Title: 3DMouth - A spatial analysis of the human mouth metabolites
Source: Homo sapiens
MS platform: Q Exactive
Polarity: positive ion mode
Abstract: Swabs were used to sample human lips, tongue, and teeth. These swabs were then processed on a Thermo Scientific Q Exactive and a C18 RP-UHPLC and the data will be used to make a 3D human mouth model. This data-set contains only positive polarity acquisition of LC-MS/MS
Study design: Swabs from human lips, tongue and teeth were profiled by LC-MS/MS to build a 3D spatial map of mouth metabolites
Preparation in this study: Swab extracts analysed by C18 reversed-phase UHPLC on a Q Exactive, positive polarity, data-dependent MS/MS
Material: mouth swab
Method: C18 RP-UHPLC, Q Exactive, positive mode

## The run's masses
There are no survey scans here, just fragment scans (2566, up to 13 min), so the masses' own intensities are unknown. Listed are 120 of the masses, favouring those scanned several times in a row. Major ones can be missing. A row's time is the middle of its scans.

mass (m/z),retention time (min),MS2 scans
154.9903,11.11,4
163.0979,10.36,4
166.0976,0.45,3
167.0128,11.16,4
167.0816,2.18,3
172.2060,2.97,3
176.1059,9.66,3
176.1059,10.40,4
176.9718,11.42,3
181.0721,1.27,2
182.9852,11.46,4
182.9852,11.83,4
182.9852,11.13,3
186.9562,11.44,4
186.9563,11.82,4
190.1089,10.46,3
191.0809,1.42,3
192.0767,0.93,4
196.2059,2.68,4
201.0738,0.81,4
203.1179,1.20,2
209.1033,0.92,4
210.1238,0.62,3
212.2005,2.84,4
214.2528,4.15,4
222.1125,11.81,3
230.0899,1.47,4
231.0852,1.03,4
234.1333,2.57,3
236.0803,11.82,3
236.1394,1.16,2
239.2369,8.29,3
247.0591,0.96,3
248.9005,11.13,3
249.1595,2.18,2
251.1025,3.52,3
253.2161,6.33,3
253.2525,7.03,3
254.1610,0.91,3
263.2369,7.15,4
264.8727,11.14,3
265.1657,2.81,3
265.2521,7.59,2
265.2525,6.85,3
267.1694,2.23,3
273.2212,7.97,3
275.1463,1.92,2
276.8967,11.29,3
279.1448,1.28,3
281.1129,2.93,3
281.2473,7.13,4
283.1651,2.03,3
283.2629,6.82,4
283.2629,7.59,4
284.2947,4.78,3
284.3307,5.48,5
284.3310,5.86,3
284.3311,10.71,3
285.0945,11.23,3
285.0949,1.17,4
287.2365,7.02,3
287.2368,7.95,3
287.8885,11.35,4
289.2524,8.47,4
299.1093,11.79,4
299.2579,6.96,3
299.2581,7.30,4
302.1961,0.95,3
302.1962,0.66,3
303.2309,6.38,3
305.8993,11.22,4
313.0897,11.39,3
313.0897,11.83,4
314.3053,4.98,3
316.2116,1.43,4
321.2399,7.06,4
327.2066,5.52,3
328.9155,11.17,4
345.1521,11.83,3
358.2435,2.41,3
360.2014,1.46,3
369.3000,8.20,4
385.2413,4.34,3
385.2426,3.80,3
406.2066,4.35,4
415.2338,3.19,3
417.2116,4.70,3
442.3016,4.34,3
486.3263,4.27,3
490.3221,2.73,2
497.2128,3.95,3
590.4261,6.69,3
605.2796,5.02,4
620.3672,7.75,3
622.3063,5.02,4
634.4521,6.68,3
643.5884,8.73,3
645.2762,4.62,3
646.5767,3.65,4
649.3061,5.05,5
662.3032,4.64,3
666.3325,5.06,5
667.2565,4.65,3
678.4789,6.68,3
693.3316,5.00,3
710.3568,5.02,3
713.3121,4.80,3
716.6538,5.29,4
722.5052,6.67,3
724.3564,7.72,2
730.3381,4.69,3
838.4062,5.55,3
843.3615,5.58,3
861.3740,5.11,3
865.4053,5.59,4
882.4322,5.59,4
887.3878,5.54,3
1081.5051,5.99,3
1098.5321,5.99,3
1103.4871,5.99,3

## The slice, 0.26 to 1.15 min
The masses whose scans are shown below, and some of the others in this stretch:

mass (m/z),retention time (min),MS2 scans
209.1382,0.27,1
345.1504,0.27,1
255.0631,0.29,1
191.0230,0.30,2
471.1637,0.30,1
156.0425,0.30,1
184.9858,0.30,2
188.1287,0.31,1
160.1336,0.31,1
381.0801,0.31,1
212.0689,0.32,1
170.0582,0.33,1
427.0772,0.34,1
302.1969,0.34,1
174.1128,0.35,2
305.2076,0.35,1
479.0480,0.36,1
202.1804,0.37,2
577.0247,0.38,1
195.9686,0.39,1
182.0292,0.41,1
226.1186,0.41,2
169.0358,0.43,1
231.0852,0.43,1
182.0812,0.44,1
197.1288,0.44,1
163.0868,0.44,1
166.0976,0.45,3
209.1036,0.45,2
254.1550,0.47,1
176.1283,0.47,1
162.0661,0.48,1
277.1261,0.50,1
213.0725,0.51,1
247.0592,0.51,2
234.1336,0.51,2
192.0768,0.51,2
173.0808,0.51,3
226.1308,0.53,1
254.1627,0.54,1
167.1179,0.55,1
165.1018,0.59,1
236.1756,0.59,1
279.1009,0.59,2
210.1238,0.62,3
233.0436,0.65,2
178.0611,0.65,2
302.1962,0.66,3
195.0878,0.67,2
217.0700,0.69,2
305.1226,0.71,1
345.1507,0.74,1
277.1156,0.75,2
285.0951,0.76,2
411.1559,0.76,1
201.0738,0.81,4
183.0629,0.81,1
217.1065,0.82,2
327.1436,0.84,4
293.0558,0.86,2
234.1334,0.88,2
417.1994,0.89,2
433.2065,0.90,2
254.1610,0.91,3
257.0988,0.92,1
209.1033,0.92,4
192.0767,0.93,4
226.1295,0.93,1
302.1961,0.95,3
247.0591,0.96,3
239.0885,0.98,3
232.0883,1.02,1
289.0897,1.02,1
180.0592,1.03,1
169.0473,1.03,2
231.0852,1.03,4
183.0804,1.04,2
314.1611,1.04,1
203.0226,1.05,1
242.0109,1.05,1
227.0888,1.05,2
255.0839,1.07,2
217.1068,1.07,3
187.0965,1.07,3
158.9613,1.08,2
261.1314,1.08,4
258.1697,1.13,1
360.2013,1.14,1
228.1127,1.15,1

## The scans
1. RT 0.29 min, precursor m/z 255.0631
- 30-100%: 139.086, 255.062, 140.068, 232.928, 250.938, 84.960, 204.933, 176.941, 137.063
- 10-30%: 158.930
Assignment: Tentative composition C10H16KO5+. This ion alone may not settle the call. Much of the strong signal is not assigned to this ion.

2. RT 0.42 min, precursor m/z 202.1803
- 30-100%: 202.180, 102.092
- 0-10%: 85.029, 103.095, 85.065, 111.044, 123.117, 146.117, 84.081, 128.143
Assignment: Tentative: 4-Hydroxy-1-(2-hydroxyethyl)-2,2,6,6-tetramethylpiperidine (C11H23NO2, [M+H]+), CC1(C)CC(O)CC(C)(C)N1CCO, or a close isomer.
Peaks: m/z 84.081 C5H10N+; m/z 85.065 C5H9O+; m/z 102.092 C5H12NO+; m/z 123.117 C9H15+; m/z 146.117 C7H16NO2+ (C4H8 lost); m/z 202.180 precursor

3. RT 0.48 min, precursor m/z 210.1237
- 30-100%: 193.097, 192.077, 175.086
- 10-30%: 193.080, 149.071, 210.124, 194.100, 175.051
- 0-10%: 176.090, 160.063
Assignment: C10H16N3O2+; most likely C10H15N3O2 as [M+H]+. No structure assigned. (p = 0.96).
Peaks: m/z 149.071 C8H9N2O+ (C2H7NO lost); m/z 175.086 C10H11N2O+ (H2O + NH3 lost); m/z 193.097 C10H13N2O2+ (NH3 lost); m/z 210.124 precursor

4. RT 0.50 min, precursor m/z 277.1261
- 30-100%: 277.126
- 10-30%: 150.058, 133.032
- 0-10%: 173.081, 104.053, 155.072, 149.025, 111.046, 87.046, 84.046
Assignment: Tentative composition C10H22NaO7+. This ion alone may not settle the call.

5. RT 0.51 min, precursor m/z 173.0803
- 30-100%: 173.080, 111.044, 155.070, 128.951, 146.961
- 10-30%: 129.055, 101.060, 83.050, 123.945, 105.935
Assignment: Composition C8H13O4+; not identified further. May be an in-source fragment. (p = 0.99).
Peaks: m/z 83.050 C5H7O+ (C3H6O3 lost); m/z 101.060 C5H9O2+ (C3H4O2 lost); m/z 111.044 C6H7O2+ (C2H6O2 lost); m/z 129.055 C6H9O3+ (C2H4O lost); m/z 173.080 precursor

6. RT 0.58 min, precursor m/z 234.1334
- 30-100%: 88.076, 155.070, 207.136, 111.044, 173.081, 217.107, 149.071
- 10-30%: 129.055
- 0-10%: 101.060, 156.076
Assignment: Composition C10H20NO5+; not identified further. (p = 1.00).
Peaks: m/z 101.060 C5H9O2+; m/z 111.044 C6H7O2+; m/z 129.055 C6H9O3+; m/z 173.081 C8H13O4+ (C2H7NO lost); m/z 217.107 C10H17O5+ (NH3 lost)

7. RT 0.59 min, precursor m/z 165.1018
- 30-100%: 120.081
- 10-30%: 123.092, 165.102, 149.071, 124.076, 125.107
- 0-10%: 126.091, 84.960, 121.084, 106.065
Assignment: C9H13N2O+; most likely C9H12N2O as [M+H]+. No structure assigned. (p = 0.93).
Peaks: m/z 106.065 C7H8N+ (C2H5NO lost); m/z 120.081 C8H10N+ (CH3NO lost); m/z 123.092 C7H11N2+ (C2H2O lost); m/z 124.076 C7H10NO+ (C2H3N lost); m/z 126.091 C7H12NO+ (C2HN lost); m/z 149.071 C8H9N2O+ (CH4 lost); m/z 165.102 precursor

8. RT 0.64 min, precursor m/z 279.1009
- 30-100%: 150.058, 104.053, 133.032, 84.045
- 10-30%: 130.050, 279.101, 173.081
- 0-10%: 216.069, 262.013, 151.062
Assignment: C10H19N2O5S+; most likely C10H18N2O5S as [M+H]+. No structure assigned. (p = 0.98).
Chance of each structure for C10H18N2O5S [M+H]+: gamma-Glutamylmethionine, CSCCC(NC(=O)CCC(N)C(=O)O)C(=O)O 0.11; other 0.89
Peaks: m/z 84.045 C4H6NO+; m/z 104.053 C4H10NS+; m/z 130.050 C5H8NO3+; m/z 133.032 C5H9O2S+; m/z 150.058 C5H12NO2S+; m/z 173.081 C8H13O4+; m/z 216.069 C9H14NO3S+ (CH5NO2 lost); m/z 279.101 precursor

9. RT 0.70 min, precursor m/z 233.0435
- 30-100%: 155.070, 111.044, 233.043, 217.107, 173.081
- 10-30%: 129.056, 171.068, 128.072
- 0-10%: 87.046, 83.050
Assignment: Composition C8H10KN4O2+; not identified further. This ion alone may not settle the call. (p = 0.91).
Peaks: m/z 83.050 C5H7O+; m/z 111.044 C6H7O2+; m/z 233.043 precursor

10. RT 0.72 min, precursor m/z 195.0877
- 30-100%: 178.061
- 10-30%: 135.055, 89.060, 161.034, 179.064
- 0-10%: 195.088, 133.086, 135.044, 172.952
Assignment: Composition C8H11N4O2+; not identified further. (p = 1.00).
Peaks: m/z 135.055 C7H7N2O+ (CH4N2O lost); m/z 178.061 C8H8N3O2+ (NH3 lost); m/z 195.088 precursor

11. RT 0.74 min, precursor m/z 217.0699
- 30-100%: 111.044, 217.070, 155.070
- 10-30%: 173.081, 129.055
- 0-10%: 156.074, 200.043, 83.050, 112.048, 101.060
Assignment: Composition C8H10N4NaO2+; not identified further. This ion alone may not settle the call. (p = 0.95).
Peaks: m/z 83.050 C5H7O+; m/z 101.060 C5H9O2+; m/z 111.044 C6H7O2+; m/z 129.055 C7H8NNa+•; m/z 173.081 C7H10N4Na+ (CO2 lost); m/z 200.043 C8H7N3NaO2+ (NH3 lost); m/z 217.070 precursor

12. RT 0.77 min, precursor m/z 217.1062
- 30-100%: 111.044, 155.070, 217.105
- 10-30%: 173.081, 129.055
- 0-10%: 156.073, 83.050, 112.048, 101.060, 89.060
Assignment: Composition C10H17O5+; not identified further. (p = 0.99).
Peaks: m/z 83.050 C5H7O+; m/z 89.060 C4H9O2+; m/z 101.060 C5H9O2+; m/z 111.044 C6H7O2+; m/z 129.055 C6H9O3+ (C4H8O2 lost); m/z 173.081 C8H13O4+ (C2H4O lost); m/z 217.105 precursor

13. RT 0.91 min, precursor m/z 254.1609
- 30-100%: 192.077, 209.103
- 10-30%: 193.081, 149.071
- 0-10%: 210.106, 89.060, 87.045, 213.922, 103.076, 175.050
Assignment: Tentative composition C10H24NO6+. The call may need more than this one scan. Much of the strong signal is not assigned to this ion.

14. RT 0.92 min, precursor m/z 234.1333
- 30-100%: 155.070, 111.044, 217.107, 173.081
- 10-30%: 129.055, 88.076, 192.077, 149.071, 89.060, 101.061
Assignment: Composition C10H20NO5+; not identified further. (p = 1.00).
Peaks: m/z 89.060 C4H9O2+; m/z 111.044 C6H7O2+; m/z 129.055 C6H9O3+; m/z 173.081 C8H13O4+ (C2H7NO lost); m/z 217.107 C10H17O5+ (NH3 lost)

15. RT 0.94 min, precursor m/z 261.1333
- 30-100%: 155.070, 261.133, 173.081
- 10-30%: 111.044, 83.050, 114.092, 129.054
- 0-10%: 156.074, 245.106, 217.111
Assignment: Probably not a sample metabolite as such: magnesium adduct ion, MgC12H19N3O2+. (p = 0.65)

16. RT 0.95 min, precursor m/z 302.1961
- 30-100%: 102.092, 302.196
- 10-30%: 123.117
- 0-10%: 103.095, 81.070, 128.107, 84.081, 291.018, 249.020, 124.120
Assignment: Tentatively CC1(C)CC(OC(=O)CCC(=O)O)CC(C)(C)N1CCO (C15H27NO5, [M+H]+). (p = 0.66).
Chance of each structure for C15H27NO5 [M+H]+: CC1(C)CC(OC(=O)CCC(=O)O)CC(C)(C)N1CCO 0.66; CC1(C)CC(O)CC(C)(C)N1CCOC(=O)CCC(=O)O 0.05; CCON1C(C)(C)CC(OC(=O)CCC(=O)O)CC1(C)C 0.04; CC(O)N1C(C)(C)CC(OC(=O)CCC(=O)O)CC1(C)C 0.03; other 0.22
Peaks: m/z 81.070 C6H9+; m/z 102.092 C5H12NO+; m/z 123.117 C9H15+; m/z 302.196 precursor

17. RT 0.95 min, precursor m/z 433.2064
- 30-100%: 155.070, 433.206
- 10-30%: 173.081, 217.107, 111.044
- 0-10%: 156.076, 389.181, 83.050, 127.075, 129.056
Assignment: Tentatively 1,4,7,14,17,20-hexaoxacyclohexacosane-8,13,21,26-tetrone, O=C1CCCCC(=O)OCCOCCOC(=O)CCCCC(=O)OCCOCCO1 (C20H32O10, [M+H]+). (p = 0.67).
Chance of each structure for C20H32O10 [M+H]+: 1,4,7,14,17,20-hexaoxacyclohexacosane-8,13,21,26-tetrone, O=C1CCCCC(=O)OCCOCCOC(=O)CCCCC(=O)OCCOCCO1 0.67; other 0.33
Peaks: m/z 83.050 C5H7O+; m/z 111.044 C6H7O2+; m/z 127.075 C7H11O2+; m/z 173.081 C8H13O4+; m/z 217.107 C10H17O5+; m/z 389.181 C18H29O9+ (C2H4O lost); m/z 433.206 precursor

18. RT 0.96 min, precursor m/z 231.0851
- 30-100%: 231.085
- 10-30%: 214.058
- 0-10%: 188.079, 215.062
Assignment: Tentative composition C9H12N4NaO2+. (p = 0.57).
Peaks: m/z 188.079 C8H11N3NaO+ (HNCO lost); m/z 214.058 C9H9N3NaO2+ (NH3 lost); m/z 231.085 precursor

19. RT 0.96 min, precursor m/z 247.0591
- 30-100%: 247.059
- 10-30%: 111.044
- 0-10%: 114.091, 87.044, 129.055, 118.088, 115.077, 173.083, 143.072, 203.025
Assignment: Composition C9H12KN4O2+; not identified further. This ion alone may not settle the call.

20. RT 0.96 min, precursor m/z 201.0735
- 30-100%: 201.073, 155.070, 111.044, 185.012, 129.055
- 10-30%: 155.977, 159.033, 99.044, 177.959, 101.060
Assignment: Tentative composition C7H14NaO5+. The call may need more than this one scan.

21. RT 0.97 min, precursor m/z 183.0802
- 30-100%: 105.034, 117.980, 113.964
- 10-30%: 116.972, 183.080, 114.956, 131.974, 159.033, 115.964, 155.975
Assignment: Likely Benzophenone, O=C(c1ccccc1)c1ccccc1 (C13H10O, [M+H]+). Much of the strong signal is not assigned to this ion.

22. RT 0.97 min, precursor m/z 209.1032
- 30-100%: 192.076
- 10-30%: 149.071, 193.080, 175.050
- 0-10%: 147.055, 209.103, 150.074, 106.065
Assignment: Composition C9H13N4O2+; not identified further. (p = 1.00).
Peaks: m/z 147.055 C8H7N2O+ (CH6N2O lost); m/z 149.071 C8H9N2O+ (CH4N2O lost); m/z 192.076 C9H10N3O2+ (NH3 lost); m/z 209.103 precursor

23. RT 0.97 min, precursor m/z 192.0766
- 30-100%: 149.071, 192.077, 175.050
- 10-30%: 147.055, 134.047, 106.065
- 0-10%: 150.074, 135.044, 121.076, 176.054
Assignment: Composition C9H10N3O2+; not identified further. (p = 1.00).
Peaks: m/z 106.065 C7H8N+ (C2H2N2O2 lost); m/z 121.076 C7H9N2+ (C2HNO2 lost); m/z 134.047 C7H6N2O+•; m/z 135.044 C8H7O2+ (CH3N3 lost); m/z 147.055 C8H7N2O+ (CH3NO lost); m/z 149.071 C8H9N2O+ (HNCO lost); m/z 175.050 C9H7N2O2+ (NH3 lost); m/z 192.077 precursor

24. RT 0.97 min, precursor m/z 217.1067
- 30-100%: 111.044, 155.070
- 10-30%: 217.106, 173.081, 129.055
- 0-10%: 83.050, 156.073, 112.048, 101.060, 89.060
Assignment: Tentatively Lactone G (AA-DEG), O=C1CCCCC(=O)OCCOCCO1 (C10H16O5, [M+H]+). (p = 0.62).
Chance of each structure for C10H16O5 [M+H]+: Lactone G (AA-DEG), O=C1CCCCC(=O)OCCOCCO1 0.62; other 0.38
Peaks: m/z 83.050 C5H7O+; m/z 89.060 C4H9O2+; m/z 101.060 C5H9O2+; m/z 111.044 C6H7O2+; m/z 129.055 C6H9O3+ (C4H8O2 lost); m/z 173.081 C8H13O4+ (C2H4O lost); m/z 217.106 precursor

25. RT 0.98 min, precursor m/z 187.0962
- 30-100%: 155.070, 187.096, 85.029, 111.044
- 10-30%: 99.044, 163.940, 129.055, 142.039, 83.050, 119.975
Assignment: Tentative composition C9H15O4+. (p = 0.59).
Peaks: m/z 83.050 C5H7O+; m/z 85.029 C4H5O2+; m/z 99.044 C5H7O2+ (C4H8O2 lost); m/z 111.044 C6H7O2+ (C3H8O2 lost); m/z 129.055 C6H9O3+ (C3H6O lost); m/z 187.096 precursor

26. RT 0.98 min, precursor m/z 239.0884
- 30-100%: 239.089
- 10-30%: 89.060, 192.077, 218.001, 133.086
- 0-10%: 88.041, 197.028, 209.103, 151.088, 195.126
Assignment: Composition C10H16NaO5+; not identified further. This ion alone may not settle the call.

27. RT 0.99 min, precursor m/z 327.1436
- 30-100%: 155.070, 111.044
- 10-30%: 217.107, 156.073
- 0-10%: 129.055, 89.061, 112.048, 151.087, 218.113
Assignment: Tentative composition C16H23O7+. (p = 0.61).
Peaks: m/z 111.044 C6H7O2+; m/z 129.055 C6H9O3+; m/z 217.107 C10H17O5+

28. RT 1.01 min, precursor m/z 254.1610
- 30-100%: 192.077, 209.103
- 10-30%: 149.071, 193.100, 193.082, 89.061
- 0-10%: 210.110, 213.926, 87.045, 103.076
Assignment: Tentative composition C10H24NO6+. The call may need more than this one scan. Much of the strong signal is not assigned to this ion.

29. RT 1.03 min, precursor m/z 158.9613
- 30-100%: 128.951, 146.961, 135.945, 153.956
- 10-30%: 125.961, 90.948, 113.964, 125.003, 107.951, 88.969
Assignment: Reads as salt cluster ion. (p = 0.80)

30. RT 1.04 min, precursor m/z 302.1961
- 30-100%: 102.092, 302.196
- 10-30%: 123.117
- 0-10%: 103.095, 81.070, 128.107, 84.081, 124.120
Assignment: Tentatively CC1(C)CC(OC(=O)CCC(=O)O)CC(C)(C)N1CCO (C15H27NO5, [M+H]+). (p = 0.66).
Chance of each structure for C15H27NO5 [M+H]+: CC1(C)CC(OC(=O)CCC(=O)O)CC(C)(C)N1CCO 0.66; CC1(C)CC(O)CC(C)(C)N1CCOC(=O)CCC(=O)O 0.05; CCON1C(C)(C)CC(OC(=O)CCC(=O)O)CC1(C)C 0.04; CC(O)N1C(C)(C)CC(OC(=O)CCC(=O)O)CC1(C)C 0.03; other 0.22
Peaks: m/z 81.070 C6H9+; m/z 102.092 C5H12NO+; m/z 123.117 C9H15+; m/z 302.196 precursor

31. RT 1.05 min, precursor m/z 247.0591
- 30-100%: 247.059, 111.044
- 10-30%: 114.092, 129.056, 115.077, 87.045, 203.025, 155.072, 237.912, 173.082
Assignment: Composition C9H12KN4O2+; not identified further. This ion alone may not settle the call.

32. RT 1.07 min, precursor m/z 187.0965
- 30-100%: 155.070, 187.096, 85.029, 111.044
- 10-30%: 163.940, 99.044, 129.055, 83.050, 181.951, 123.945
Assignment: Tentative composition C9H15O4+. (p = 0.59).
Peaks: m/z 83.050 C5H7O+; m/z 85.029 C4H5O2+; m/z 99.044 C5H7O2+ (C4H8O2 lost); m/z 111.044 C6H7O2+ (C3H8O2 lost); m/z 129.055 C6H9O3+ (C3H6O lost); m/z 187.096 precursor

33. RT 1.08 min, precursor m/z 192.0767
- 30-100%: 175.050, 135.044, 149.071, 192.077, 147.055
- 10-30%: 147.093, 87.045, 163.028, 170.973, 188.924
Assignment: C9H10N3O2+; most likely C9H9N3O2 as [M+H]+. No structure assigned. (p = 0.83).
Peaks: m/z 135.044 C8H7O2+ (CH3N3 lost); m/z 147.055 C8H7N2O+ (CH3NO lost); m/z 149.071 C8H9N2O+ (HNCO lost); m/z 175.050 C9H7N2O2+ (NH3 lost); m/z 192.077 precursor

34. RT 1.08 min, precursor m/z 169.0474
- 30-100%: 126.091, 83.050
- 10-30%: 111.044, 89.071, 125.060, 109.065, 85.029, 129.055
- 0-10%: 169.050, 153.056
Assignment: Tentative composition C6H10NaO4+. Much of the strong signal is not assigned to this ion.

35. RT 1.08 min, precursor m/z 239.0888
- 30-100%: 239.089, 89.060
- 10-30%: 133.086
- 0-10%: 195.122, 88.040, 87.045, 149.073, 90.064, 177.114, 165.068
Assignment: Tentatively Lactone G (AA-DEG), O=C1CCCCC(=O)OCCOCCO1 (C10H16O5, [M+Na]+). This ion alone may not settle the call. (p = 0.58).
Peaks: m/z 87.045 C4H7O2+; m/z 89.060 C4H9O2+; m/z 133.086 C6H13O3+; m/z 239.089 precursor

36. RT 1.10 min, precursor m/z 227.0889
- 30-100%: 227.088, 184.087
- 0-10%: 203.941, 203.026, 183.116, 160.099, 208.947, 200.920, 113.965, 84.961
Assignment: Reads as inorganic or metal-containing ion. This scan alone may not settle the call. (p = 0.78)

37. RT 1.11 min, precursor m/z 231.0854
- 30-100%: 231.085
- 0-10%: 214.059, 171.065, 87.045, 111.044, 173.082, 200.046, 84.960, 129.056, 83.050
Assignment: Tentative composition C9H12N4NaO2+. This scan alone may not settle the call.

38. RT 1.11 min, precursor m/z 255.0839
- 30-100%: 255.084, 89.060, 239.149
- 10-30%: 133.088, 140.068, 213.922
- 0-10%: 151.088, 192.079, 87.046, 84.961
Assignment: Tentative composition C10H16NaO6+.

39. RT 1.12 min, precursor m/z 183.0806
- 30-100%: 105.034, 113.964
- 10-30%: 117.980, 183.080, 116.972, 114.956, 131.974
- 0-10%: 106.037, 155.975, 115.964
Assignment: Likely Benzophenone, O=C(c1ccccc1)c1ccccc1 (C13H10O, [M+H]+).

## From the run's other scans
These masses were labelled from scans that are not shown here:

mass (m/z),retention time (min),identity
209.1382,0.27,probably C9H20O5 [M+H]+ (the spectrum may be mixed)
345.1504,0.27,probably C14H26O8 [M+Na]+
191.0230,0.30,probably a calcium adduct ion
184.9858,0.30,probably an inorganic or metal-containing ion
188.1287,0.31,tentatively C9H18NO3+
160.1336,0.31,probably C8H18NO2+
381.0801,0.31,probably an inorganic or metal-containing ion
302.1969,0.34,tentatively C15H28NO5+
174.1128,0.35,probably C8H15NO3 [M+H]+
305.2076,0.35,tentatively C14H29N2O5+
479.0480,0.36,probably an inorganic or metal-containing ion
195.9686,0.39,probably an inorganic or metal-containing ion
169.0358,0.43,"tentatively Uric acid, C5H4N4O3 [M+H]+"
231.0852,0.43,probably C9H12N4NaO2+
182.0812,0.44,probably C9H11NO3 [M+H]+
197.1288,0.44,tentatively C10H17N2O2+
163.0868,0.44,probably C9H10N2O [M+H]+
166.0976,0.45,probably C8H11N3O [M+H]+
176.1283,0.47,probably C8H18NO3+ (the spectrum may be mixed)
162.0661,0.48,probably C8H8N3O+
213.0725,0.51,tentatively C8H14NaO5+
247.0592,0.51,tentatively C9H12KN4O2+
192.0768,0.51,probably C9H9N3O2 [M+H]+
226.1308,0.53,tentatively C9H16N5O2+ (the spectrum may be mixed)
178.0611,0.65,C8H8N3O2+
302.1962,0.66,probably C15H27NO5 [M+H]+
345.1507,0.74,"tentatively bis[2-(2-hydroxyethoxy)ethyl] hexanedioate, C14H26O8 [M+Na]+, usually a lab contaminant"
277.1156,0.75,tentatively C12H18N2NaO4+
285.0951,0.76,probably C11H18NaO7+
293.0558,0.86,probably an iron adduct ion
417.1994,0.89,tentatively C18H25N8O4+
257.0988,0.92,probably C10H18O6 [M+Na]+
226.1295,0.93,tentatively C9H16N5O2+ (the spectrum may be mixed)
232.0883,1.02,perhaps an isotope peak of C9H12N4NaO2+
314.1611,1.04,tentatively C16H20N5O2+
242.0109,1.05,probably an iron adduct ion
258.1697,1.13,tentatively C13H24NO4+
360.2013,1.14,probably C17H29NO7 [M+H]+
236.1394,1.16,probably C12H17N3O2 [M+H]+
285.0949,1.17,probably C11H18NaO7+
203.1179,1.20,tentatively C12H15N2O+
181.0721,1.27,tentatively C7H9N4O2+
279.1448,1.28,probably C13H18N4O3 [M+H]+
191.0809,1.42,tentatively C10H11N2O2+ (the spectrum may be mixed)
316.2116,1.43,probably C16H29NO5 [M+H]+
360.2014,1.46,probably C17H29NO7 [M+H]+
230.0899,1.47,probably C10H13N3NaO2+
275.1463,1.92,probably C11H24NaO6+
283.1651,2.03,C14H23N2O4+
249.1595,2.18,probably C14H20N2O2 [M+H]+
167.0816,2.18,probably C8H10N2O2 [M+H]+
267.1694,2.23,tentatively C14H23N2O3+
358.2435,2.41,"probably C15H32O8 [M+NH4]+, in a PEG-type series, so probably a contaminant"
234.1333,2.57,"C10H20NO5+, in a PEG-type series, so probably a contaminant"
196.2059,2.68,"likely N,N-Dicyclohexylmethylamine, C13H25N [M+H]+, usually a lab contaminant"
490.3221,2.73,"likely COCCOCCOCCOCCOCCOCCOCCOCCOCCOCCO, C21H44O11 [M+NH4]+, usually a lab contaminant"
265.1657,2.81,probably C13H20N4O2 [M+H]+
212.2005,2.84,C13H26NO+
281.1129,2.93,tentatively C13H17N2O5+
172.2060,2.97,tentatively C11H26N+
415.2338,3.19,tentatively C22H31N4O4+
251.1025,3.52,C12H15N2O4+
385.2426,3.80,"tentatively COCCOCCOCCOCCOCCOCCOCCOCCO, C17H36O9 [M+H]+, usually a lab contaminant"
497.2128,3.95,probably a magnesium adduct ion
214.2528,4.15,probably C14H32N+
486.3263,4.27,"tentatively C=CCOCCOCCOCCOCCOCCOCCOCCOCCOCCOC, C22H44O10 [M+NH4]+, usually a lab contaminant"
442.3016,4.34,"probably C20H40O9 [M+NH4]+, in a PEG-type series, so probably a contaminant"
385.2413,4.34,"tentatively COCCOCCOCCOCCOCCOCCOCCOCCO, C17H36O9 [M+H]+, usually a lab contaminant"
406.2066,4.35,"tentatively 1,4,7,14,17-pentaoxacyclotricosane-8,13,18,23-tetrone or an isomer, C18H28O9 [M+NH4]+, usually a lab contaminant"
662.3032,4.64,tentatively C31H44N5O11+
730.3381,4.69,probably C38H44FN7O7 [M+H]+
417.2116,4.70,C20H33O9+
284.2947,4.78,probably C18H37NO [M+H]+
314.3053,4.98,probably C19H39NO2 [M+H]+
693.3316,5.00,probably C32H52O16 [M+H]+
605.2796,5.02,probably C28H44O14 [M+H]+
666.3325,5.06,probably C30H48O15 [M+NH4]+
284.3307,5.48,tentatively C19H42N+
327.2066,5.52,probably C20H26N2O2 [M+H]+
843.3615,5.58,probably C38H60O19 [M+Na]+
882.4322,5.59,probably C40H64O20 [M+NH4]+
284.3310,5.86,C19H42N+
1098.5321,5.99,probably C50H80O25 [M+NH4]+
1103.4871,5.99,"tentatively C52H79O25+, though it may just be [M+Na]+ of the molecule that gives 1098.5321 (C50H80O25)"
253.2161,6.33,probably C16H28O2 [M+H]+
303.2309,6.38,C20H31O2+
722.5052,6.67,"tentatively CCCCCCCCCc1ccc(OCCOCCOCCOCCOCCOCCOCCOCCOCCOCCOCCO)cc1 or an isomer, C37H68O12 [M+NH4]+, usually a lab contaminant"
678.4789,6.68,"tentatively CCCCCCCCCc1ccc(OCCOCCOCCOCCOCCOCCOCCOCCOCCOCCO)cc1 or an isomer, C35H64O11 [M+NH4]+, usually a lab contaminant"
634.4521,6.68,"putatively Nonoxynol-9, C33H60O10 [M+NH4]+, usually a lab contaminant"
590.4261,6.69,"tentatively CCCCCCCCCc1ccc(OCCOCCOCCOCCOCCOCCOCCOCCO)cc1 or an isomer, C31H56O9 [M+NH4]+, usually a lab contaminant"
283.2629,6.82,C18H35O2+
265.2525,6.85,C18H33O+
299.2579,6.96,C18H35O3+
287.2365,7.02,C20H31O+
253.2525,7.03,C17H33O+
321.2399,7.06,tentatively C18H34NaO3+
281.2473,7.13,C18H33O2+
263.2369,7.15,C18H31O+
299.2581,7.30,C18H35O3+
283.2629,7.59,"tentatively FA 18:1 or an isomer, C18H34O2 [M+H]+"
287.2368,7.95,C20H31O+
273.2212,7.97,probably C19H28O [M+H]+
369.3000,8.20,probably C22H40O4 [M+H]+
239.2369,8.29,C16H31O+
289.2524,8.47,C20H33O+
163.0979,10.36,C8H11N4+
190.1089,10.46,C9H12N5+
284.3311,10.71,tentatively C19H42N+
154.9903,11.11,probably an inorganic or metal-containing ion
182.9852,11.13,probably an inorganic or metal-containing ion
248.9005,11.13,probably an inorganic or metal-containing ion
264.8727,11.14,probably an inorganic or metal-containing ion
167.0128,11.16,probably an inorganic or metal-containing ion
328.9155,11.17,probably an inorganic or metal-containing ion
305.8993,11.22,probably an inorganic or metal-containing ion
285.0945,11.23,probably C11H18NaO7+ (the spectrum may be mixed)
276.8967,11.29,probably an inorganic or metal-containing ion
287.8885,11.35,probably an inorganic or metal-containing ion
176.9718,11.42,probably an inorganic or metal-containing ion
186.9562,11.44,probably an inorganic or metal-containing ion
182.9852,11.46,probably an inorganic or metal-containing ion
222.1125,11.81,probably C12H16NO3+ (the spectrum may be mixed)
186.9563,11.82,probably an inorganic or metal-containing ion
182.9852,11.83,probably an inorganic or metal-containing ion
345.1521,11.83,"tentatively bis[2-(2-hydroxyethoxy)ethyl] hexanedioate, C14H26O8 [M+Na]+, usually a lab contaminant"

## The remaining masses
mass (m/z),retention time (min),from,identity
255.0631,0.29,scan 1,tentatively C10H16KO5+ (the spectrum may be mixed)
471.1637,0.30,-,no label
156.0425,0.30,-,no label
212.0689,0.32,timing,probably [M+K]+ of the molecule that gives 174.1128 (C8H15NO3)
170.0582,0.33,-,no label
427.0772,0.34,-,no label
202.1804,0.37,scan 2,"tentatively 4-Hydroxy-1-(2-hydroxyethyl)-2,2,6,6-tetramethylpiperidine or an isomer, C11H23NO2 [M+H]+, usually a lab contaminant"
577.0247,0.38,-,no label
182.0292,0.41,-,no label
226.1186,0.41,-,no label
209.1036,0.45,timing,probably [M+NH4]+ of the molecule that gives 192.0768 (C9H9N3O2)
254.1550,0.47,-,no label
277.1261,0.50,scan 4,tentatively C10H22NaO7+
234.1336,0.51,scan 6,C10H20NO5+
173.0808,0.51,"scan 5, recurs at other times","C8H13O4+ (perhaps background, or a peak's tail)"
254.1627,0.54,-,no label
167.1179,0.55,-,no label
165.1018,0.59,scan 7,probably C9H12N2O [M+H]+
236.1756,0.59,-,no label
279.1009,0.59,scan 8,probably C10H18N2O5S [M+H]+
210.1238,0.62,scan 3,probably C10H15N3O2 [M+H]+
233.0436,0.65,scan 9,probably C8H10KN4O2+
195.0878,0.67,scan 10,C8H11N4O2+
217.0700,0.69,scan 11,probably C8H10N4NaO2+
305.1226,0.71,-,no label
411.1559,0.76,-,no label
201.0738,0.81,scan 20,tentatively C7H14NaO5+
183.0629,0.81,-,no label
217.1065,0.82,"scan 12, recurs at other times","C10H17O5+ (perhaps background, or a peak's tail)"
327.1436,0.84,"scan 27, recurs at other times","tentatively C16H23O7+ (perhaps background, or a peak's tail)"
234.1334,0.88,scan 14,C10H20NO5+
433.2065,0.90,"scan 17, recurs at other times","tentatively 1,4,7,14,17,20-hexaoxacyclohexacosane-8,13,21,26-tetrone, C20H32O10 [M+H]+, usually a lab contaminant (perhaps background, or a peak's tail)"
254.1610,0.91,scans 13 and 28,tentatively C10H24NO6+ (the spectrum may be mixed)
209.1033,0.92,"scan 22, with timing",probably [M+NH4]+ of the molecule that gives 192.0767 (C9H9N3O2)
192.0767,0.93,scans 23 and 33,probably C9H9N3O2 [M+H]+
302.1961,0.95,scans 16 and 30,"tentatively CC1(C)CC(OC(=O)CCC(=O)O)CC(C)(C)N1CCO, C15H27NO5 [M+H]+, usually a lab contaminant"
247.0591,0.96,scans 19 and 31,probably C9H12KN4O2+
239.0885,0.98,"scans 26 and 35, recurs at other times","tentatively Lactone G (AA-DEG), C10H16O5 [M+Na]+, usually a lab contaminant (perhaps background, or a peak's tail)"
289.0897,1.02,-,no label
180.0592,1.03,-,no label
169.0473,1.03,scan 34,tentatively C6H10NaO4+ (the spectrum may be mixed)
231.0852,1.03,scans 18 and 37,tentatively C9H12N4NaO2+
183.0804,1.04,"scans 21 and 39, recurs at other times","likely Benzophenone, C13H10O [M+H]+ (the spectrum may be mixed), usually a lab contaminant (perhaps background, or a peak's tail)"
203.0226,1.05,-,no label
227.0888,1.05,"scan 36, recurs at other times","probably an inorganic or metal-containing ion (perhaps background, or a peak's tail)"
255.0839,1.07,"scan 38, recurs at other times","tentatively C10H16NaO6+ (perhaps background, or a peak's tail)"
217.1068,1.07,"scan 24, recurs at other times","tentatively Lactone G (AA-DEG), C10H16O5 [M+H]+, usually a lab contaminant (perhaps background, or a peak's tail)"
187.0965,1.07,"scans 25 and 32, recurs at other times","tentatively C9H15O4+ (perhaps background, or a peak's tail)"
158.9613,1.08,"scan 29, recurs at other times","probably a salt cluster ion (perhaps background, or a peak's tail)"
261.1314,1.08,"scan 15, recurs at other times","probably a magnesium adduct ion (perhaps background, or a peak's tail)"
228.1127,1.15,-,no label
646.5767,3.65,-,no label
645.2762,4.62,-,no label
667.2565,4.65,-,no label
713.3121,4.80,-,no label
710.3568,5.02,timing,probably [M+NH4]+ of the molecule that gives 693.3316 (C32H52O16)
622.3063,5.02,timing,probably [M+NH4]+ of the molecule that gives 605.2796 (C28H44O14)
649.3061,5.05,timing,probably [M+H]+ of the molecule that gives 666.3325 (C30H48O15)
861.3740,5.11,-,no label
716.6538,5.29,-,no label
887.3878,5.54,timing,probably [M+Na]+ of the molecule that gives 882.4322 (C40H64O20)
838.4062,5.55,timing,probably [M+NH4]+ of the molecule that gives 843.3615 (C38H60O19)
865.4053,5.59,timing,probably [M+H]+ of the molecule that gives 882.4322 (C40H64O20)
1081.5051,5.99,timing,probably [M+H]+ of the molecule that gives 1098.5321 (C50H80O25)
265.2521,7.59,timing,probably [M+H-H2O]+ of the molecule that gives 283.2629 (tentatively FA 18:1 or an isomer)
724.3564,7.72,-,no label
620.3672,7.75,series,"likely an ethoxylated polymer, one of a series with steps of C2H4O"
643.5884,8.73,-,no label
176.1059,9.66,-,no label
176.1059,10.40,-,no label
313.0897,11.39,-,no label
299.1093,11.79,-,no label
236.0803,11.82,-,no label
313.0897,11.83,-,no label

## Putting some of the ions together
- At 0.35 min, 2 masses probably come from one molecule, C8H15NO3: 174.1128 [M+H]+ and 212.0689 [M+K]+.
- At 0.51 min, 2 masses probably come from one molecule, C9H9N3O2: 192.0768 [M+H]+ and 209.1036 [M+NH4]+.
- At 0.93 min, 2 masses probably come from one molecule, C9H9N3O2: 192.0767 [M+H]+ and 209.1033 [M+NH4]+.
- At 5.00 min, 2 masses probably come from one molecule, C32H52O16: 693.3316 [M+H]+ and 710.3568 [M+NH4]+.
- At 5.02 min, 2 masses probably come from one molecule, C28H44O14: 605.2796 [M+H]+ and 622.3063 [M+NH4]+.
- At 5.06 min, 2 masses probably come from one molecule, C30H48O15: 666.3325 [M+NH4]+ and 649.3061 [M+H]+.
- At 5.58 min, 2 masses probably come from one molecule, C38H60O19: 843.3615 [M+Na]+ and 838.4062 [M+NH4]+.
- At 5.59 min, 3 masses probably come from one molecule, C40H64O20: 882.4322 [M+NH4]+, 865.4053 [M+H]+ and 887.3878 [M+Na]+.
- At 5.99 min, 2 masses probably come from one molecule, C50H80O25: 1098.5321 [M+NH4]+ and 1081.5051 [M+H]+.
- At 7.59 min, 2 masses probably come from one molecule, tentatively FA 18:1 or an isomer (C18H34O2): 283.2629 [M+H]+ and 265.2521 [M+H-H2O]+.